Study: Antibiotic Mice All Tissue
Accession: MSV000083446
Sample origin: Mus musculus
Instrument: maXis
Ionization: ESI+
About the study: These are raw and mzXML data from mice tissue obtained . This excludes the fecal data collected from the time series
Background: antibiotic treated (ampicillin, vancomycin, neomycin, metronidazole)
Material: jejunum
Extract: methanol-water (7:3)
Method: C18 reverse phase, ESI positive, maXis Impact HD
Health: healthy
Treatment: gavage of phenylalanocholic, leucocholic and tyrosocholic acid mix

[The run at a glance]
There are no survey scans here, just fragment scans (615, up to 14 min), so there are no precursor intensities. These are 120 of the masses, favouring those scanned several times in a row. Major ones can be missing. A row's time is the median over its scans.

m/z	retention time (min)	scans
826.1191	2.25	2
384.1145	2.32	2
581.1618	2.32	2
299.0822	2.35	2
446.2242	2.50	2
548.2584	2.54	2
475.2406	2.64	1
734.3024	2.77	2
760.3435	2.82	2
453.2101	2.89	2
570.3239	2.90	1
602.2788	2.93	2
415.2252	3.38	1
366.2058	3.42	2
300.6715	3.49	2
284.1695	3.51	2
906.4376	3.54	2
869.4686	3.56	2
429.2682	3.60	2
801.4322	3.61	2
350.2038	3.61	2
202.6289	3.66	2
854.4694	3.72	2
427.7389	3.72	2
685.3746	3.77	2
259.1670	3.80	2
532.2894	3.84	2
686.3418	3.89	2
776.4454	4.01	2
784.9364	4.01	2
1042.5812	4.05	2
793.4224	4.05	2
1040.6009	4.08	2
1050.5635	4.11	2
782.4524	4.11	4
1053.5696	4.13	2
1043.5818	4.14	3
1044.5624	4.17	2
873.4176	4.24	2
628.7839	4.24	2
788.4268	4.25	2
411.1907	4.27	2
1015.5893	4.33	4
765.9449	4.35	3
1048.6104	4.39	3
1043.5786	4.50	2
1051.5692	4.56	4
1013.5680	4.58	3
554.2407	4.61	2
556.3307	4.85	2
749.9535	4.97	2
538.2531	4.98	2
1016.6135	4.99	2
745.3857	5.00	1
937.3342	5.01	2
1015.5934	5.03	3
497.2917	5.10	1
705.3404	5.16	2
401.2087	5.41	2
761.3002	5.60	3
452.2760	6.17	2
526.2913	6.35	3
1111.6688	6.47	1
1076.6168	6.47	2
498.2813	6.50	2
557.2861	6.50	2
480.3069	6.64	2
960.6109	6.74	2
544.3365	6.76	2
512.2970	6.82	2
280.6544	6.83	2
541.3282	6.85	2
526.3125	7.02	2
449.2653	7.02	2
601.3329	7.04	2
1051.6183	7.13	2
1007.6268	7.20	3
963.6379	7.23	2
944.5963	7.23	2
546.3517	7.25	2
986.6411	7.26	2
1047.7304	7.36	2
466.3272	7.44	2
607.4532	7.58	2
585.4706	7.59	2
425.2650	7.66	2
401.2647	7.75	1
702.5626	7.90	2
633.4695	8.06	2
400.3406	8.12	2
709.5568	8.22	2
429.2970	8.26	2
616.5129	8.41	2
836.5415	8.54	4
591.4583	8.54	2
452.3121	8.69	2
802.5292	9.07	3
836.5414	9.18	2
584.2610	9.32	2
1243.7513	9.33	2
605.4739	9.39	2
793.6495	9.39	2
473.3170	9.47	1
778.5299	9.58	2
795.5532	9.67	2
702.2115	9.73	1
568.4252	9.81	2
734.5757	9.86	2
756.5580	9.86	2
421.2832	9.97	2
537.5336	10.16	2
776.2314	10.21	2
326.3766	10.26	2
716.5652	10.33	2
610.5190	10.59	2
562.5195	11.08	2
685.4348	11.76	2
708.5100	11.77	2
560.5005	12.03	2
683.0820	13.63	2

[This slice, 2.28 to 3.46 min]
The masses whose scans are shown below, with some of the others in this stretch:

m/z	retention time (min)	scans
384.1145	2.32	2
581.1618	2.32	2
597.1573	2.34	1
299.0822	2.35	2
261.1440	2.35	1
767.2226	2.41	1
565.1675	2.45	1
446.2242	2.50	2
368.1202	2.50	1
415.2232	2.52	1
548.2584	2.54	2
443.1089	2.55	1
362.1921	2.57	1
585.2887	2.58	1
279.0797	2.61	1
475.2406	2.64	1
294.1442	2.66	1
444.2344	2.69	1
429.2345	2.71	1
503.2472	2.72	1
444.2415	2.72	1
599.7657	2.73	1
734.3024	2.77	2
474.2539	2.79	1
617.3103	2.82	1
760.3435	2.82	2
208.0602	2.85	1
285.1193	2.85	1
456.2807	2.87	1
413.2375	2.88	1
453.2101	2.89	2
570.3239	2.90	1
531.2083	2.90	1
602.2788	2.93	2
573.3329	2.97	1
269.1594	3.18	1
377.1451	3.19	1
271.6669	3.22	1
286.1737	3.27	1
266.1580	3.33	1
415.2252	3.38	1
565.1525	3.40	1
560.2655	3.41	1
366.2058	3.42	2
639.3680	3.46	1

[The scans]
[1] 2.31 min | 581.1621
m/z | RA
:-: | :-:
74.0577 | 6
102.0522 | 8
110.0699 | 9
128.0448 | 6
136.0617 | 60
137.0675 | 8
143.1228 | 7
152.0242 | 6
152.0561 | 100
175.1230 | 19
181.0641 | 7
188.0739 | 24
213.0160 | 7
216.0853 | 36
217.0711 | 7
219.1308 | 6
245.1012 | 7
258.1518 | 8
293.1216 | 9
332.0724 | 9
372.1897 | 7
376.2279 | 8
C20H26N10O9P+; most likely C20H25N10O9P as [M+H]+. No structure assigned. A better scan would help confirm this. Confidence 0.70.
Peak assignments: 110.0699: C5H8N3+; 128.0448: C4H6N3O2+; 136.0617: C5H6N5+; 152.0561: C5H6N5O+
Possible structures for C20H25N10O9P [M+H]+ (probability): Nc1nc2c(ncn2C2CC(O)C(COP(=O)(O)OC3CC(n4cnc5c(N)ncnc54)OC3CO)O2)c(=O)[nH]1 (0.22); Nc1nc2c(ncn2C2CC(OP(=O)(O)OCC3OC(n4cnc5c(N)ncnc54)CC3O)C(CO)O2)c(=O)[nH]1 (0.05); Nc1ncc2ncn(C3CC(OP(=O)(O)OCC4OC(n5cnc6c(=O)[nH]c(N)nc65)CC4O)C(CO)O3)c2n1 (0.05); Nc1nc2c(ncn2C2OC(CO)CC2OP(=O)(O)OCC2OC(n3cnc4c(N)ncnc43)CC2O)c(=O)[nH]1 (0.03); Nc1nc2c(ncn2C2CC(O)C(COP(=O)(O)OCC3OC(n4cnc5c(N)ncnc54)CC3O)O2)c(=O)[nH]1 (0.03); not listed (0.62)

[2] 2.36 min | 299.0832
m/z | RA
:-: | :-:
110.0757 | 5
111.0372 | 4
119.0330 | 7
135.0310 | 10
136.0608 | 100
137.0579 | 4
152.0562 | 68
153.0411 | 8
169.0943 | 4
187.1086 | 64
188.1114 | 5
Tentative formulas, best first: C10H16N2NaO7+ 0.13.

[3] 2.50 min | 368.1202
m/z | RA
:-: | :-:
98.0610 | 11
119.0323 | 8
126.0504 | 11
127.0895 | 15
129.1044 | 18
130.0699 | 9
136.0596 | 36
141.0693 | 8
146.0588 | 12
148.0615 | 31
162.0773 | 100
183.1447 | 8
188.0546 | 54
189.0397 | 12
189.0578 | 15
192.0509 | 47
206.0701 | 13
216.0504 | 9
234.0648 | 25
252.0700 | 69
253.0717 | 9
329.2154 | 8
C14H18N5O7+; most likely C14H17N5O7 as [M+H]+. No structure assigned. Confidence 0.93. Likely class: Purine nucleosides.
Peak assignments: 136.0596: C4H10NO4+; 141.0693: C11H9+; 146.0588: C9H8NO+; 148.0615: C6H6N5+; 162.0773: C7H8N5+; 188.0546: C7H10NO5+; 206.0701: C13H8N3+
Possible structures for C14H17N5O7 [M+H]+ (probability): O=C(O)CC(Nc1ncnc2c1ncn2C1CC(O)C(CO)O1)C(=O)O (in silico) (0.23); not listed (0.77)

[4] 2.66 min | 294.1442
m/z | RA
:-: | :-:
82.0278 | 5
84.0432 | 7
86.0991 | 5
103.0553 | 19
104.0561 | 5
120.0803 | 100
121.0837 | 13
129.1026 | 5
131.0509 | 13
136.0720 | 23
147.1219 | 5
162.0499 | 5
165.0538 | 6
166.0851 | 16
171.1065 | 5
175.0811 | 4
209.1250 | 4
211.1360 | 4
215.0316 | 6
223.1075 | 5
C14H20N3O4+; most likely C14H19N3O4 as [M+H]+. No structure assigned. Confidence 0.93. Likely class: Carboxylic acids and derivatives.
Peak assignments: 82.0278: C4H4NO+; 84.0432: C4H6NO+; 120.0803: C8H10N+; 129.1026: C6H13N2O+; 136.0720: C3H10N3O3+; 162.0499: C4H8N3O4+; 165.0538: C9H9O3+; 166.0851: C9H12NO2+; 223.1075: C11H15N2O3+ (loss of C3H5NO)
Possible structures for C14H19N3O4 [M+H]+ (probability): Phe-Gln, NC(=O)CCC(NC(=O)C(N)Cc1ccccc1)C(=O)O (0.15); NCC(=O)NCCC(=O)NC(Cc1ccccc1)C(=O)O (0.08); Ala-Gly-Phe, CC(N)C(=O)NCC(=O)NC(Cc1ccccc1)C(=O)O (0.06); NC(=O)C(Cc1ccccc1)NC(=O)CCC(N)C(=O)O (0.04); not listed (0.67)

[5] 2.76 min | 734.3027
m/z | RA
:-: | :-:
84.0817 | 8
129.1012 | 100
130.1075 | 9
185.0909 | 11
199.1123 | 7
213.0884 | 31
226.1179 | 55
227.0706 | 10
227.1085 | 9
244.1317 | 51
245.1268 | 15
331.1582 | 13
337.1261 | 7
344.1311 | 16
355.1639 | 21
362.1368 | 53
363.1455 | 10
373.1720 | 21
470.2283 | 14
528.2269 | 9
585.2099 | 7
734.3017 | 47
C29H48N7O13S+; most likely C29H47N7O13S as [M+H]+. No structure assigned. Confidence 0.90.
Peak assignments: 129.1012: C6H13N2O+; 185.0909: C8H13N2O3+; 199.1123: C14H15O+; 226.1179: C10H16N3O3+; 245.1268: C14H17N2O2+; 734.3017: precursor

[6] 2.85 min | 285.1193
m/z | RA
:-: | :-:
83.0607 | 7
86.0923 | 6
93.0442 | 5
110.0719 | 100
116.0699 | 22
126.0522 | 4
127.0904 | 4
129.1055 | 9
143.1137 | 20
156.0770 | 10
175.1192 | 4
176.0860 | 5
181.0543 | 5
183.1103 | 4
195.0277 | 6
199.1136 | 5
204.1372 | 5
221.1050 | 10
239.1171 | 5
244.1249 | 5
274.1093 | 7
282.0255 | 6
Tentative composition C11H17N4O5+. Confidence 0.55. Likely class: Carboxylic acids and derivatives.
Peak assignments: 83.0607: C4H7N2+; 93.0442: C5H5N2+; 110.0719: C5H8N3+; 116.0699: C5H10NO2+; 156.0770: C6H10N3O2+; 195.0277: C9H7O5+ (loss of C2H10N4)
Possible structures for C11H16N4O5 [M+H]+ (probability): NC(CCC(=O)NC(Cc1ncc[nH]1)C(=O)O)C(=O)O (in silico) (0.09); Histidylglutamic acid, NC(Cc1c[nH]cn1)C(=O)NC(CCC(=O)O)C(=O)O (0.07); gamma-Glu-His, NC(CCC(=O)NC(Cc1cnc[nH]1)C(=O)O)C(=O)O (0.04); not listed (0.80)

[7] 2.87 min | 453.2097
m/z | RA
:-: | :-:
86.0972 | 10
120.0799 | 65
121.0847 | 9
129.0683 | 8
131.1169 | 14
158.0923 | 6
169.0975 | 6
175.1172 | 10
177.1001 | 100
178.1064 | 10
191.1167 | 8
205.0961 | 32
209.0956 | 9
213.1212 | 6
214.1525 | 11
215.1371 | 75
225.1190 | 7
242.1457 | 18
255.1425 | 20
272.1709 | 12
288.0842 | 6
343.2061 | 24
Low-mass fragments fit 120.0799 C8H10N+, 86.0972 C5H12N+. Often a marker: 120.0799 (phenylalanine immonium); isomers are possible.

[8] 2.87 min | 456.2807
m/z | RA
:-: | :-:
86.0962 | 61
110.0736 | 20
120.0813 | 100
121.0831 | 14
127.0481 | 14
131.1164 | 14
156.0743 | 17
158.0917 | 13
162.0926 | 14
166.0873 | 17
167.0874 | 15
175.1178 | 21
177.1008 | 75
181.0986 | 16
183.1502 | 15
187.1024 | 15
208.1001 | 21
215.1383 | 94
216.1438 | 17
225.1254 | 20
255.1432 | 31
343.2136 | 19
Tentative composition C21H38N5O6+. This spectrum alone may not be enough to confirm it. Confidence 0.62.
Peak assignments: 86.0962: C5H12N+; 120.0813: C8H10N+; 158.0917: C6H12N3O2+; 175.1178: C6H15N4O2+; 177.1008: C10H13N2O+; 208.1001: C14H12N2+•; 215.1383: C10H19N2O3+; 255.1432: C11H19N4O3+; 343.2136: C19H27N4O2+

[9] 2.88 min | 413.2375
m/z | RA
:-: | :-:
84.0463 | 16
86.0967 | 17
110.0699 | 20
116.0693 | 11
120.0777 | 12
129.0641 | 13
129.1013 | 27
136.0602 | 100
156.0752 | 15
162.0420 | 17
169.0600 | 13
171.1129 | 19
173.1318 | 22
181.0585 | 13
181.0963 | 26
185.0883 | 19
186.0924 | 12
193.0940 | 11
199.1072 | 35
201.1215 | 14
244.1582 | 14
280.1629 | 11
Low-mass fragments fit 173.1318 C13H17+, 169.0600 C7H9N2O3+, 116.0693 C5H10NO2+, 86.0967 C5H12N+. Often a marker: 86.0967 (leucine or isoleucine immonium); isomers are possible.

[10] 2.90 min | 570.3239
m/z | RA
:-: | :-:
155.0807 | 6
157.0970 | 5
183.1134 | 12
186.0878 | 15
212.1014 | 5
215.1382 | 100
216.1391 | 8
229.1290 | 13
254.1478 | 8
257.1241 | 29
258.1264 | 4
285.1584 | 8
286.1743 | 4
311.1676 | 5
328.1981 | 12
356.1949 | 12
C25H44N7O8+; most likely C25H43N7O8 as [M+H]+. No structure assigned. Confidence 0.73.
Peak assignments: 155.0807: C7H11N2O2+; 157.0970: C7H13N2O2+; 183.1134: C9H15N2O2+; 186.0878: C7H12N3O3+; 212.1014: C9H14N3O3+; 215.1382: C10H19N2O3+; 229.1290: C9H17N4O3+; 285.1584: C17H21N2O2+; 286.1743: C13H24N3O4+; 328.1981: C14H26N5O4+

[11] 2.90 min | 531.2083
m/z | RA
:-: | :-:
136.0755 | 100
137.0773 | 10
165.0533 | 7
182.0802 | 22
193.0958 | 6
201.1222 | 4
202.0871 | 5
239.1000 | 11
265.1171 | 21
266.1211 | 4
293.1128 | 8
C25H31N4O9+; most likely C25H30N4O9 as [M+H]+. No structure assigned. Confidence 0.98. Likely class: Polypeptides.
Peak assignments: 136.0755: C8H10NO+; 165.0533: C9H9O3+; 182.0802: C9H12NO3+; 193.0958: C10H13N2O2+; 201.1222: C9H17N2O3+; 202.0871: C12H12NO2+; 265.1171: C13H17N2O4+; 293.1128: C14H17N2O5+
Possible structures for C25H30N4O9 [M+H]+ (probability): NC(Cc1ccc(O)cc1)C(=O)NC(CCC(=O)O)C(=O)NCC(=O)NC(Cc1ccc(O)cc1)C(=O)O (in silico) (0.21); not listed (0.79)

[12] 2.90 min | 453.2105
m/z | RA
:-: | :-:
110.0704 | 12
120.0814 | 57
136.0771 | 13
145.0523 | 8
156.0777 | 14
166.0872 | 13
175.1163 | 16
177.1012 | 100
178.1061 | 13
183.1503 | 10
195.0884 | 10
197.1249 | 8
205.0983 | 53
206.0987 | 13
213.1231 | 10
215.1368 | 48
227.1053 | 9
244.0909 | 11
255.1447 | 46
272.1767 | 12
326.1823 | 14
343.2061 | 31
Tentative composition C24H29N4O5+. A better scan would help confirm this. Confidence 0.81.
Peak assignments: 110.0704: C5H8N3+; 120.0814: C8H10N+; 177.1012: C10H13N2O+; 197.1249: C5H17N4O4+; 213.1231: C10H17N2O3+; 227.1053: C15H15O2+; 244.0909: C9H14N3O5+; 255.1447: C11H19N4O3+

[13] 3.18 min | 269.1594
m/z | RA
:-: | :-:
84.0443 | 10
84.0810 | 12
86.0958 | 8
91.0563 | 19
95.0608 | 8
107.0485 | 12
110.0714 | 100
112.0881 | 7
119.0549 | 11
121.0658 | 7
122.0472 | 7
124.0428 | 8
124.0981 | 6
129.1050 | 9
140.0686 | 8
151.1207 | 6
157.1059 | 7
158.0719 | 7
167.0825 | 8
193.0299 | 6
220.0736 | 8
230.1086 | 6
Tentative composition C12H21N4O3+. A better scan would help confirm this. Confidence 0.72.
Peak assignments: 84.0443: C4H6NO+; 84.0810: C5H10N+; 86.0958: C5H12N+; 95.0608: C5H7N2+; 107.0485: C7H7O+; 110.0714: C5H8N3+

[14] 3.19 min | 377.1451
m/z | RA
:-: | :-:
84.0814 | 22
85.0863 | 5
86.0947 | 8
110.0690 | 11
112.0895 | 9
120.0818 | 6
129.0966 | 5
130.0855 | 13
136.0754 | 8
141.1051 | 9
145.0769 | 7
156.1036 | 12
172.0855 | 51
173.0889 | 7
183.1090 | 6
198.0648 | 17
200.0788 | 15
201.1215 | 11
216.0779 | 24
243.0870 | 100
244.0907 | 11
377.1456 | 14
[M+H]+ of C17H20N4O6, probably Riboflavin, Cc1cc2nc3c(=O)[nH]c(=O)nc-3n(CC(O)C(O)C(O)CO)c2cc1C. Confidence 0.78. Likely class: Pteridines and derivatives.
Peak assignments: 84.0814: C5H10N+; 130.0855: C6H12NO2+; 136.0754: C8H10NO+; 172.0855: C10H10N3+; 198.0648: C11H8N3O+; 200.0788: C8H12N2O4+•; 201.1215: C9H17N2O3+; 216.0779: C13H12O3+•; 377.1456: precursor
Possible structures for C17H20N4O6 [M+H]+ (probability): Riboflavin, Cc1cc2nc3c(=O)[nH]c(=O)nc-3n(CC(O)C(O)C(O)CO)c2cc1C (0.78); Cc1cc2nc(-c3nnco3)c(=O)n(CC(O)C(O)C(O)CO)c2cc1C (0.08); Cc1cc2nc3[nH]c(=O)n(CC(O)C(O)C(O)CO)c(=O)c3nc2cc1C (0.05); not listed (0.09)

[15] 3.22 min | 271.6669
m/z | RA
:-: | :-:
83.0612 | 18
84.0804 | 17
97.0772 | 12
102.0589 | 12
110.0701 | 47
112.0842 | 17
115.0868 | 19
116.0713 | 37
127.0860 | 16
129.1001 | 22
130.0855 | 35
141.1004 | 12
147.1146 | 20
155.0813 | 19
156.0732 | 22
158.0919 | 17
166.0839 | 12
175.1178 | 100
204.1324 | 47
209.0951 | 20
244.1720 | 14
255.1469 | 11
No annotation.

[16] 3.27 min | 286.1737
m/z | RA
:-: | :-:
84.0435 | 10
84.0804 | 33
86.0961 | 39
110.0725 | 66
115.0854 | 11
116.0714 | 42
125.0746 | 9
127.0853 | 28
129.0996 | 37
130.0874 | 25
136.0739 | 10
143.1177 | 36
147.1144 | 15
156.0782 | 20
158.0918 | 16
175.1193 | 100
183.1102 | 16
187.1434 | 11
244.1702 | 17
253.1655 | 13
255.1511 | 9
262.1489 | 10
Low-mass fragments fit 116.0714 C5H10NO2+, 115.0854 C5H11N2O+, 86.0961 C5H12N+, 84.0804 C5H10N+. Often a marker: 86.0961 (leucine or isoleucine immonium), 84.0804 (lysine or pipecolate immonium); isomers are possible.

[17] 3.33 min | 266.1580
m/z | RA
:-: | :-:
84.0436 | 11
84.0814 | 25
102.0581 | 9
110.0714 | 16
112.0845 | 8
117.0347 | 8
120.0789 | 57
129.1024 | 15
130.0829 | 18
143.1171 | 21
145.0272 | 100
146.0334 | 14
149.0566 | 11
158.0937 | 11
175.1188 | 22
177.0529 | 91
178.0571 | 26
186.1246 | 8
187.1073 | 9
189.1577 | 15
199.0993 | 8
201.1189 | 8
Low-mass fragments fit 129.1024 C6H13N2O+, 84.0814 C5H10N+, 84.0436 C4H6NO+. Often a marker: 84.0814 (lysine or pipecolate immonium); isomers are possible.

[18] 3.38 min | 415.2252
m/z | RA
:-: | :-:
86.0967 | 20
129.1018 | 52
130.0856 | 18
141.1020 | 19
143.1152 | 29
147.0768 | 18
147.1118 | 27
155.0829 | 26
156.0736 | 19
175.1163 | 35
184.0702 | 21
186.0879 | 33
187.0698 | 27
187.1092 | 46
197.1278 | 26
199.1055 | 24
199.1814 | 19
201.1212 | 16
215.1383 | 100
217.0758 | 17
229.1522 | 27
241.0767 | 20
Low-mass fragments fit 147.1118 C6H15N2O2+, 86.0967 C5H12N+. Often a marker: 86.0967 (leucine or isoleucine immonium); isomers are possible.

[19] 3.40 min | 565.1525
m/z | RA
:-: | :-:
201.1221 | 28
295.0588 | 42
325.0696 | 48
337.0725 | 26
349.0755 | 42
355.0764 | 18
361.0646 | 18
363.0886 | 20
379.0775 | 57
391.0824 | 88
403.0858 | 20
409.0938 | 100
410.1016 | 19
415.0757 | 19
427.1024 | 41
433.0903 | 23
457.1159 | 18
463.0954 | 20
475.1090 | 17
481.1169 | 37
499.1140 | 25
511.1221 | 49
Neutral losses: 3 H2O to 511.1221.

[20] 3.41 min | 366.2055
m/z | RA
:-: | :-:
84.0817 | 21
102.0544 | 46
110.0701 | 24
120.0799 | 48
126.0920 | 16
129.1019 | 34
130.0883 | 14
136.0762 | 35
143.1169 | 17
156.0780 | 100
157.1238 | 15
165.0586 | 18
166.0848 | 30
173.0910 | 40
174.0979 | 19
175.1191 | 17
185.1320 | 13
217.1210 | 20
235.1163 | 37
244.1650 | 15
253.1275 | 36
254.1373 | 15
Tentative composition C23H28NO3+. Confidence 0.50.
Peak assignments: 84.0817: C5H10N+; 102.0544: C4H8NO2+; 120.0799: C8H10N+; 126.0920: C7H12NO+; 136.0762: C8H10NO+; 166.0848: C9H12NO2+; 185.1320: C14H17+; 217.1210: C14H17O2+

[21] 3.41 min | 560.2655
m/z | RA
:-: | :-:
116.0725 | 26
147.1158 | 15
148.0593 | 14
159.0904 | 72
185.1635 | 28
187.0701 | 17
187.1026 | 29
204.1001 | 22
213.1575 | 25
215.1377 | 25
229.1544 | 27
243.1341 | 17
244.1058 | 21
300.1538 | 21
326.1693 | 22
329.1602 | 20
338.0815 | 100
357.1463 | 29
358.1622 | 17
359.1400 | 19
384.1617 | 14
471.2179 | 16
Low-mass fragments fit 147.1158 C11H15+.

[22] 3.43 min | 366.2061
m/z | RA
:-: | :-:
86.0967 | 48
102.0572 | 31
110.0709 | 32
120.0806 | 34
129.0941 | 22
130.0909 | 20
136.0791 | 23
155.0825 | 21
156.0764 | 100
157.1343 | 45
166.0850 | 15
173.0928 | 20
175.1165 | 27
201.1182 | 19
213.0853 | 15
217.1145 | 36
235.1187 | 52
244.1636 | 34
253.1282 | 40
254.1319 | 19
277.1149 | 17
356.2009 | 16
Low-mass fragments fit 120.0806 C8H10N+, 86.0967 C5H12N+. Often a marker: 120.0806 (phenylalanine immonium), 86.0967 (leucine or isoleucine immonium); isomers are possible.

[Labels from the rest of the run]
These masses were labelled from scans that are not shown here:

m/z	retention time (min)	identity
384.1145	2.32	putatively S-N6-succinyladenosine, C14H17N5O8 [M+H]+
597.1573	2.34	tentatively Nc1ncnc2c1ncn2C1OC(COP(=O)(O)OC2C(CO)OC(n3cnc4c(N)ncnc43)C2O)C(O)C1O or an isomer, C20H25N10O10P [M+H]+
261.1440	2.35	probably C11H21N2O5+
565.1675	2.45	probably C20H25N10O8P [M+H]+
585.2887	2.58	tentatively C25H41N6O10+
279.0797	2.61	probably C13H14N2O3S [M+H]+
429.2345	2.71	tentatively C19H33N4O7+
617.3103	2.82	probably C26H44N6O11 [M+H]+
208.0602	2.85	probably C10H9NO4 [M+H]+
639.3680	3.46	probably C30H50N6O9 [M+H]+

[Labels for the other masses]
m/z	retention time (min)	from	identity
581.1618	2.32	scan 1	probably C20H25N10O9P [M+H]+
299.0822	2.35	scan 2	unlabelled
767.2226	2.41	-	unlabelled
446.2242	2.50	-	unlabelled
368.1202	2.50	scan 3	probably C14H17N5O7 [M+H]+
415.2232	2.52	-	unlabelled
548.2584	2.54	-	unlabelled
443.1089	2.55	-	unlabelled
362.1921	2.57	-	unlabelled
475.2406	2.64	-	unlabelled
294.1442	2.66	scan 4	probably C14H19N3O4 [M+H]+
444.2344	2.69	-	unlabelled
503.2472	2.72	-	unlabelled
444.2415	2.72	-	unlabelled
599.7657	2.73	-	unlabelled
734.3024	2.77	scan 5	probably C29H47N7O13S [M+H]+
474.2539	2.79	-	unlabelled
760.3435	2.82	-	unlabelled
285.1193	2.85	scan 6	tentatively C11H17N4O5+
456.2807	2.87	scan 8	tentatively C21H38N5O6+
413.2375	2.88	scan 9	unlabelled
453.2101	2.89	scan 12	tentatively C24H29N4O5+
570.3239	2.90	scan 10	probably C25H43N7O8 [M+H]+
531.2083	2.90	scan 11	probably C25H30N4O9 [M+H]+
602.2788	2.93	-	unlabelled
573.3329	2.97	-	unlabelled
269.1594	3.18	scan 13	tentatively C12H21N4O3+
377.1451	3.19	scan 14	likely Riboflavin, C17H20N4O6 [M+H]+
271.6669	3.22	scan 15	unlabelled
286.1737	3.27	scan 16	unlabelled
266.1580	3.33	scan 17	unlabelled
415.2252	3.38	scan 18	unlabelled
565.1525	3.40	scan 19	unlabelled
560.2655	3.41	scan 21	unlabelled
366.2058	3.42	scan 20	tentatively C23H28NO3+